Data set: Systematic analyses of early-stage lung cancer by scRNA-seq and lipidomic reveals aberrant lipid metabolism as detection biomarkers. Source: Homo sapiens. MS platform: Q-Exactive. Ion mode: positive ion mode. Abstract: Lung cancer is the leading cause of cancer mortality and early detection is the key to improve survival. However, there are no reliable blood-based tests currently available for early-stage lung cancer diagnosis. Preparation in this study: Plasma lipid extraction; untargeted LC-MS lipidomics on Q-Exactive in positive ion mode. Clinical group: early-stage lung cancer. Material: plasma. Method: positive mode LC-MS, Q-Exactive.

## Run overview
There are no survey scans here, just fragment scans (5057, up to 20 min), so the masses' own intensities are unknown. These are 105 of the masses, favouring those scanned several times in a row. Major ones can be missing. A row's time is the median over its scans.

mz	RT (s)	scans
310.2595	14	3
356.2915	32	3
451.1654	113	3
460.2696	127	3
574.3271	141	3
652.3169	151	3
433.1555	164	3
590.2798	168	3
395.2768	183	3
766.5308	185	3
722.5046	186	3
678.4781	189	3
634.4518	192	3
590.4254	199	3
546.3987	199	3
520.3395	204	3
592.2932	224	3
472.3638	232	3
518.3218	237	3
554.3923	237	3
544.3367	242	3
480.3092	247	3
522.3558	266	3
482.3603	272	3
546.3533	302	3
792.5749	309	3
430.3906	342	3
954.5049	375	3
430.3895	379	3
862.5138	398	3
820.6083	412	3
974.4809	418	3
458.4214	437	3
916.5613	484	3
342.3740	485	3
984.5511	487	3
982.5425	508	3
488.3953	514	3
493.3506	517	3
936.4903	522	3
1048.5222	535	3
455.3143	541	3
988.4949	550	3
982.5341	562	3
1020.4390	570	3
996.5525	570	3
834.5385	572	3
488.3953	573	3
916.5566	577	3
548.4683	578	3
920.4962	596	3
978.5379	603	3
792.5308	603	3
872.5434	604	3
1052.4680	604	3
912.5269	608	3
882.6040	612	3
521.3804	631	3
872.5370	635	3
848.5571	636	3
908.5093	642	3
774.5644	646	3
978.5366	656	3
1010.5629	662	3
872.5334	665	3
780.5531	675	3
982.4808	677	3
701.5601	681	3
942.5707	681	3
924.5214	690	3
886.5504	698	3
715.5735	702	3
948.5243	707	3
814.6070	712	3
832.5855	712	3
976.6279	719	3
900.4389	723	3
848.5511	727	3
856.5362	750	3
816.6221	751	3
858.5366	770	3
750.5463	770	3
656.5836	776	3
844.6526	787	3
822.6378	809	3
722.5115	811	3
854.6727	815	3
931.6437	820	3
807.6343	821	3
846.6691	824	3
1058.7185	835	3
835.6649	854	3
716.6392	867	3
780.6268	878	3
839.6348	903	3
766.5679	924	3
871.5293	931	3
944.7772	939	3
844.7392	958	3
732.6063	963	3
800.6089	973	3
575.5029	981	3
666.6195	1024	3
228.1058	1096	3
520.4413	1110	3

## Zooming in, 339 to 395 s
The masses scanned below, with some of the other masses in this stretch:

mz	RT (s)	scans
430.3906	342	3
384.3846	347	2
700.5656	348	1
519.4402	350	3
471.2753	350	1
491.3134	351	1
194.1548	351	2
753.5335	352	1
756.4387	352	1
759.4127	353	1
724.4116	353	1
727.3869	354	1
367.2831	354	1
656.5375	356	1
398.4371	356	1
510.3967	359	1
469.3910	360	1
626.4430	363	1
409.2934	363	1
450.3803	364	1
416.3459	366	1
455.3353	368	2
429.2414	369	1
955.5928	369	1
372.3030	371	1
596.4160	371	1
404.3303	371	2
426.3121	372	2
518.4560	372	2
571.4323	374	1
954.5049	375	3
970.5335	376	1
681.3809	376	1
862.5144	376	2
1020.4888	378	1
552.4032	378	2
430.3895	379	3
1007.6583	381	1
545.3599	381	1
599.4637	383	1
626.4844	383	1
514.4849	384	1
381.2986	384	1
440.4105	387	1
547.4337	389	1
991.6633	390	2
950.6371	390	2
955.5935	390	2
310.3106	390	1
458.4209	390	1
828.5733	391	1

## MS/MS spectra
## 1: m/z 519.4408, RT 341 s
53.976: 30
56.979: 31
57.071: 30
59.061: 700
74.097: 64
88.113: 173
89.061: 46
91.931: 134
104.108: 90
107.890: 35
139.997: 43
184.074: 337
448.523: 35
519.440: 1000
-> Small ions: 104.108 C5H14NO+, 89.061 C4H9O2+, 88.113 C5H14N+, 74.097 C4H12N+, 59.061 C2H7N2+.

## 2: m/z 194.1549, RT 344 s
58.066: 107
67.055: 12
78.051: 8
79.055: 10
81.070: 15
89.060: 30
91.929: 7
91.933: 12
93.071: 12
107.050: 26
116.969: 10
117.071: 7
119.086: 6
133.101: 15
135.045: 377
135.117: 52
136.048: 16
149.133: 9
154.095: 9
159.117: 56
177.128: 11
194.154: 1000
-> Ion C12H20NO+, likely [M+H]+ of C12H19NO; structure open.

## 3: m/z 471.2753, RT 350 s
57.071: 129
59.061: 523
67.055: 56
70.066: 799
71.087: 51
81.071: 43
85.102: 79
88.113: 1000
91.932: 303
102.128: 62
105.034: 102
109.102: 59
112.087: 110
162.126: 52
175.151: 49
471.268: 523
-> Small ions: 109.102 C8H13+, 102.128 C6H16N+, 88.113 C5H14N+, 85.102 C6H13+, 71.087 C5H11+, 70.066 C4H8N+, 67.055 C5H7+, 59.061 C2H7N2+, 57.071 C4H9+.

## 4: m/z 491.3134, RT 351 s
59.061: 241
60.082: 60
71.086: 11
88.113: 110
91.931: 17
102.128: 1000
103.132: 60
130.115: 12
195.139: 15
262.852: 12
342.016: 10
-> Ranked ion formulas (unconfirmed): C27H43N2O6+, score 0.12. Small ions: 102.128 C6H16N+, 88.113 C5H14N+, 60.082 C3H10N+, 59.061 C2H7N2+.

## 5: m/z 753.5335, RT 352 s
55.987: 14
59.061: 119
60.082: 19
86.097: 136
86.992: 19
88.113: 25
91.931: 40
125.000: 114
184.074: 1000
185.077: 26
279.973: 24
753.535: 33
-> Small ions: 86.097 C5H12N+, 59.061 C2H7N2+.

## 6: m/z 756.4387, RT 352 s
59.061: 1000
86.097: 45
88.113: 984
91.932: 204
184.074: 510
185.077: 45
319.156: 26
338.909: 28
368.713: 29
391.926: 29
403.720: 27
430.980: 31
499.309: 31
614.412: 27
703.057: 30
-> Small ions: 88.113 C5H14N+, 59.061 C2H7N2+.

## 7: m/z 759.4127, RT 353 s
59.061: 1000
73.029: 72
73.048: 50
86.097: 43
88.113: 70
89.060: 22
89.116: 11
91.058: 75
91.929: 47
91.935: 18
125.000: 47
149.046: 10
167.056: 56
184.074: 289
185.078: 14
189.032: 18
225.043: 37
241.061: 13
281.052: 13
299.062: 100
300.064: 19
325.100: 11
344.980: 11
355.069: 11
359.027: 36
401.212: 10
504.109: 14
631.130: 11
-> Tentative composition C38H63O15+. The call may need more than this one scan. Some main peaks are unassigned, so the spectrum may be mixed.

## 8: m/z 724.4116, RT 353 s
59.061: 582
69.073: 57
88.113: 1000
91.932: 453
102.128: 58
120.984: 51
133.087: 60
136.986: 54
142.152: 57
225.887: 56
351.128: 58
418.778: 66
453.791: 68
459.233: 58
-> Small ions: 102.128 C6H16N+, 88.113 C5H14N+, 59.061 C2H7N2+.

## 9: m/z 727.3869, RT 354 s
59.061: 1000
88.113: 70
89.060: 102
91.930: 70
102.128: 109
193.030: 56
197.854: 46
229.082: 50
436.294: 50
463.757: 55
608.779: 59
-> Small ions: 102.128 C6H16N+, 89.060 C4H9O2+, 88.113 C5H14N+, 59.061 C2H7N2+.

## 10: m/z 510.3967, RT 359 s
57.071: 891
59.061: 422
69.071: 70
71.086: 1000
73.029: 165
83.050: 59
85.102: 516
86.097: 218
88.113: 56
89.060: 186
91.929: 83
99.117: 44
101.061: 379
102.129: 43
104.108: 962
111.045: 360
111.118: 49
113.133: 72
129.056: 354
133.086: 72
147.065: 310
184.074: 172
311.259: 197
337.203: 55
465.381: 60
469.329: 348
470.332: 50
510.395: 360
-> Small ions: 113.133 C8H17+, 104.108 C5H14NO+, 89.060 C4H9O2+, 88.113 C5H14N+, 86.097 C5H12N+, 85.102 C6H13+, 83.050 C5H7O+, 73.029 C3H5O2+, 71.086 C5H11+, 69.071 C5H9+, 59.061 C2H7N2+, 57.071 C4H9+.

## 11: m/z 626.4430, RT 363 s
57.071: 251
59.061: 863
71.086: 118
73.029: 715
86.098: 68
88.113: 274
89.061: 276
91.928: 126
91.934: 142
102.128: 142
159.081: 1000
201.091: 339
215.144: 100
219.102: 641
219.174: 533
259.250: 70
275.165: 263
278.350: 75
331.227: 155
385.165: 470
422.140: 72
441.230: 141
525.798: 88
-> Tentative composition C38H60NO6+.
Peak formulas, by exact mass:
57.071 C4H9+
71.086 C5H11+
73.029 C3H5O2+
159.081 C11H11O+
201.091 C13H13O2+
215.144 C15H19O+
219.102 C13H15O3+
219.174 C15H23O+
275.165 C17H23O3+
331.227 C21H31O3+
385.165 C22H25O6+
441.230 C26H33O6+

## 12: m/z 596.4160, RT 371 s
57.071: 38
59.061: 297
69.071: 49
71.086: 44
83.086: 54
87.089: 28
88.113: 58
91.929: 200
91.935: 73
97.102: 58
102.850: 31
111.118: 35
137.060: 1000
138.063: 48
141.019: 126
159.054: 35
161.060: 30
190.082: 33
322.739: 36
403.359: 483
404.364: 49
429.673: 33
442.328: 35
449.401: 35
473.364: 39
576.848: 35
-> Ion C33H58NO8+, likely [M+NH4]+ of C33H54O8; structure open.
Peak formulas, by exact mass:
69.071 C5H9+
71.086 C5H11+
83.086 C6H11+
97.102 C7H13+
137.060 C8H9O2+
141.019 C6H5O4+
403.359 C27H47O2+

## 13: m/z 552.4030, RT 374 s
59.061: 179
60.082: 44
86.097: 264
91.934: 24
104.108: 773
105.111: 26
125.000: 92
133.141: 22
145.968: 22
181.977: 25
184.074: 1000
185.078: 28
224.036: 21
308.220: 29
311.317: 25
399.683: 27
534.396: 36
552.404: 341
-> lysophosphatidylcholine; LPC 20:0; C28H58NO7P; [M+H]+.
Peak formulas, by exact mass:
60.082 C3H10N+
86.097 C5H12N+
104.108 C5H14NO+
125.000 C2H6O4P+
552.404 C28H59NO7P+ precursor

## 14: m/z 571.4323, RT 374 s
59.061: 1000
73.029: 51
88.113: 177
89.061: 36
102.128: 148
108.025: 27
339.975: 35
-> Ranked ion formulas (unconfirmed): C31H59N2O7+, score 0.34. Small ions: 102.128 C6H16N+, 88.113 C5H14N+, 73.029 C3H5O2+, 59.061 C2H7N2+.

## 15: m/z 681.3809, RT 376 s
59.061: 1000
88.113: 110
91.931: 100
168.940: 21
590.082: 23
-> Small ions: 88.113 C5H14N+, 59.061 C2H7N2+.

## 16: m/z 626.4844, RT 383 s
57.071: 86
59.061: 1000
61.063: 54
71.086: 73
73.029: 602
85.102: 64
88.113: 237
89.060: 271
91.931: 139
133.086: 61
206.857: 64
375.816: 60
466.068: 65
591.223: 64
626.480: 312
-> Small ions: 89.060 C4H9O2+, 88.113 C5H14N+, 85.102 C6H13+, 73.029 C3H5O2+, 71.086 C5H11+, 59.061 C2H7N2+, 57.071 C4H9+.

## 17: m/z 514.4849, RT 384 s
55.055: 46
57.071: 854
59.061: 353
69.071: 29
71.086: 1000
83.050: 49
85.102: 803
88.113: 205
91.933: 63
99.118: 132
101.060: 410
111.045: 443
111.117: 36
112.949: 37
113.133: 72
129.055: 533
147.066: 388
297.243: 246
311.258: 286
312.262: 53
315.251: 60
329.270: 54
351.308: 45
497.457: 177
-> Composition C31H64NO4+; not identified further.
Peak formulas, by exact mass:
55.055 C4H7+
57.071 C4H9+
71.086 C5H11+
83.050 C5H7O+
85.102 C6H13+
99.118 C7H15+
101.060 C5H9O2+
111.045 C6H7O2+
113.133 C8H17+
129.055 C6H9O3+
147.066 C6H11O4+
329.270 C19H37O4+
497.457 C31H61O4+ (loss of NH3)

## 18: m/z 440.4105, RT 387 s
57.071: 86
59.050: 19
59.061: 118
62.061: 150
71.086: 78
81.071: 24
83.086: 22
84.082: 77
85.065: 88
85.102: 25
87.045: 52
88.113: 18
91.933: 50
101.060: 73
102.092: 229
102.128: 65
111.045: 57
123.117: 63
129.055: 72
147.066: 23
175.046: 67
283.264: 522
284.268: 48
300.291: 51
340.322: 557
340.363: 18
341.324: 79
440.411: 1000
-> Ion C27H54NO3+, likely [M+H]+ of C27H53NO3; structure open.
Possible structures for C27H53NO3 [M+H]+ (probability):
CCCCCCCCCCCCCCCC(=O)OCCN1C(C)(C)CC(O)CC1(C)C (in silico) (20%)
other (80%)
Peak formulas, by exact mass:
57.071 C4H9+
62.061 C2H8NO+
71.086 C5H11+
81.071 C6H9+
84.082 C5H10N+
85.065 C5H9O+
85.102 C6H13+
87.045 C4H7O2+
101.060 C5H9O2+
102.092 C5H12NO+
102.128 C6H16N+
111.045 C6H7O2+
123.117 C9H15+
129.055 C6H9O3+
283.264 C18H35O2+
300.291 C18H38NO2+
340.322 C21H42NO2+
440.411 C27H54NO3+ precursor

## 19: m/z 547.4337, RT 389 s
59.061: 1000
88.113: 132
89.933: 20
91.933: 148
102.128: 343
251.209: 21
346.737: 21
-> Small ions: 102.128 C6H16N+, 88.113 C5H14N+, 59.061 C2H7N2+.

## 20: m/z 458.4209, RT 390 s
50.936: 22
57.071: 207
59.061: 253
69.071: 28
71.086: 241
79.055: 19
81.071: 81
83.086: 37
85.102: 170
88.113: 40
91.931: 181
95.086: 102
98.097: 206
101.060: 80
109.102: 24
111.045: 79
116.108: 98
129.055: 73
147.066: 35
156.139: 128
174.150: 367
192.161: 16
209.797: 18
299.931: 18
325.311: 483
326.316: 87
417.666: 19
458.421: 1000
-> Composition C27H56NO4+; not identified further.
Possible structures for C27H55NO4 [M+H]+ (probability):
CCCCCCCCCCCCCCCCCC(=O)OC(C)CN(CC(C)O)CC(C)O (in silico) (12%)
other (88%)
Peak formulas, by exact mass:
57.071 C4H9+
69.071 C5H9+
71.086 C5H11+
81.071 C6H9+
83.086 C6H11+
85.102 C6H13+
88.113 C5H14N+
95.086 C7H11+
98.097 C6H12N+
101.060 C5H9O2+
109.102 C8H13+
111.045 C6H7O2+
116.108 C6H14NO+
129.055 C6H9O3+
147.066 C6H11O4+
156.139 C9H18NO+
174.150 C9H20NO2+
325.311 C21H41O2+
458.421 C27H56NO4+ precursor

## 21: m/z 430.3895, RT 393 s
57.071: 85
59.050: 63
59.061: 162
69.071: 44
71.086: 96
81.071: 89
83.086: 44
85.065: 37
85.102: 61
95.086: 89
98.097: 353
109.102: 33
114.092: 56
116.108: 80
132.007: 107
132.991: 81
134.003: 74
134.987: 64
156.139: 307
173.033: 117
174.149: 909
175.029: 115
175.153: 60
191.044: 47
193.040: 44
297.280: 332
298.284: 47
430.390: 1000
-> Ion C25H52NO4+, likely [M+H]+ of C25H51NO4; structure open.
Possible structures for C25H51NO4 [M+H]+ (probability):
CCCCCCCCCCCCCCCC(=O)OC(C)CN(CC(C)O)CC(C)O (in silico) (19%)
other (81%)
Peak formulas, by exact mass:
57.071 C4H9+
59.050 C3H7O+
69.071 C5H9+
71.086 C5H11+
81.071 C6H9+
83.086 C6H11+
85.065 C5H9O+
85.102 C6H13+
95.086 C7H11+
98.097 C6H12N+
114.092 C6H12NO+
116.108 C6H14NO+
156.139 C9H18NO+
174.149 C9H20NO2+
297.280 C19H37O2+
430.390 C25H52NO4+ precursor

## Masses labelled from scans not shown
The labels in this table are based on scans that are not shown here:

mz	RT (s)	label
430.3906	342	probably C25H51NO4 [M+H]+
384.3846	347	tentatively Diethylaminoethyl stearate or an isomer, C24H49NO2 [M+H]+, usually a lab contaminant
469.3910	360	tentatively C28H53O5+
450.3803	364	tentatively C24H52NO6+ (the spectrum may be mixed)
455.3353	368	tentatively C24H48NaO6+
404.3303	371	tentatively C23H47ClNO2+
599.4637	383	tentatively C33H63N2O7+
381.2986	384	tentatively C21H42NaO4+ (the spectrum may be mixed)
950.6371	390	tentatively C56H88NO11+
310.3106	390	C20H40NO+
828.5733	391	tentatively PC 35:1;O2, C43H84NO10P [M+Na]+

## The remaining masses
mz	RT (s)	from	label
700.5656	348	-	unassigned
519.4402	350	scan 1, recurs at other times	unassigned (perhaps background, or a peak's tail)
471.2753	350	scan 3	unassigned
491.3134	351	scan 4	unassigned
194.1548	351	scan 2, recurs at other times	probably C12H19NO [M+H]+ (perhaps background, or a peak's tail)
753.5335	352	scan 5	unassigned
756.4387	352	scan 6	unassigned
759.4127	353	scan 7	tentatively C38H63O15+ (the spectrum may be mixed)
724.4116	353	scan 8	unassigned
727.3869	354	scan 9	unassigned
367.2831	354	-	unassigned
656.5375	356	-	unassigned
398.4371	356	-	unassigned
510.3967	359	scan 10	unassigned
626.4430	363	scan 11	tentatively C38H60NO6+
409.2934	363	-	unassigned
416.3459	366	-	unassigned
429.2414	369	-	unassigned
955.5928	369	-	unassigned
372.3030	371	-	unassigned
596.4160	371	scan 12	probably C33H54O8 [M+NH4]+
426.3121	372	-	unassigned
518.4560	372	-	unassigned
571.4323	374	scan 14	unassigned
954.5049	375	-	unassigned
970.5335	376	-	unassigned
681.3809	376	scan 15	unassigned
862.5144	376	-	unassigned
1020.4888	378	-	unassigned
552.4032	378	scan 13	LPC 20:0, C28H58NO7P [M+H]+
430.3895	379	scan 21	probably C25H51NO4 [M+H]+
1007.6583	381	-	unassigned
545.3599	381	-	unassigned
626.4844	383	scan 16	unassigned
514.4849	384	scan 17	C31H64NO4+
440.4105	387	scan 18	probably C27H53NO3 [M+H]+
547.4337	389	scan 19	unassigned
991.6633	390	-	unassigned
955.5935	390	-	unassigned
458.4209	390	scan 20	C27H56NO4+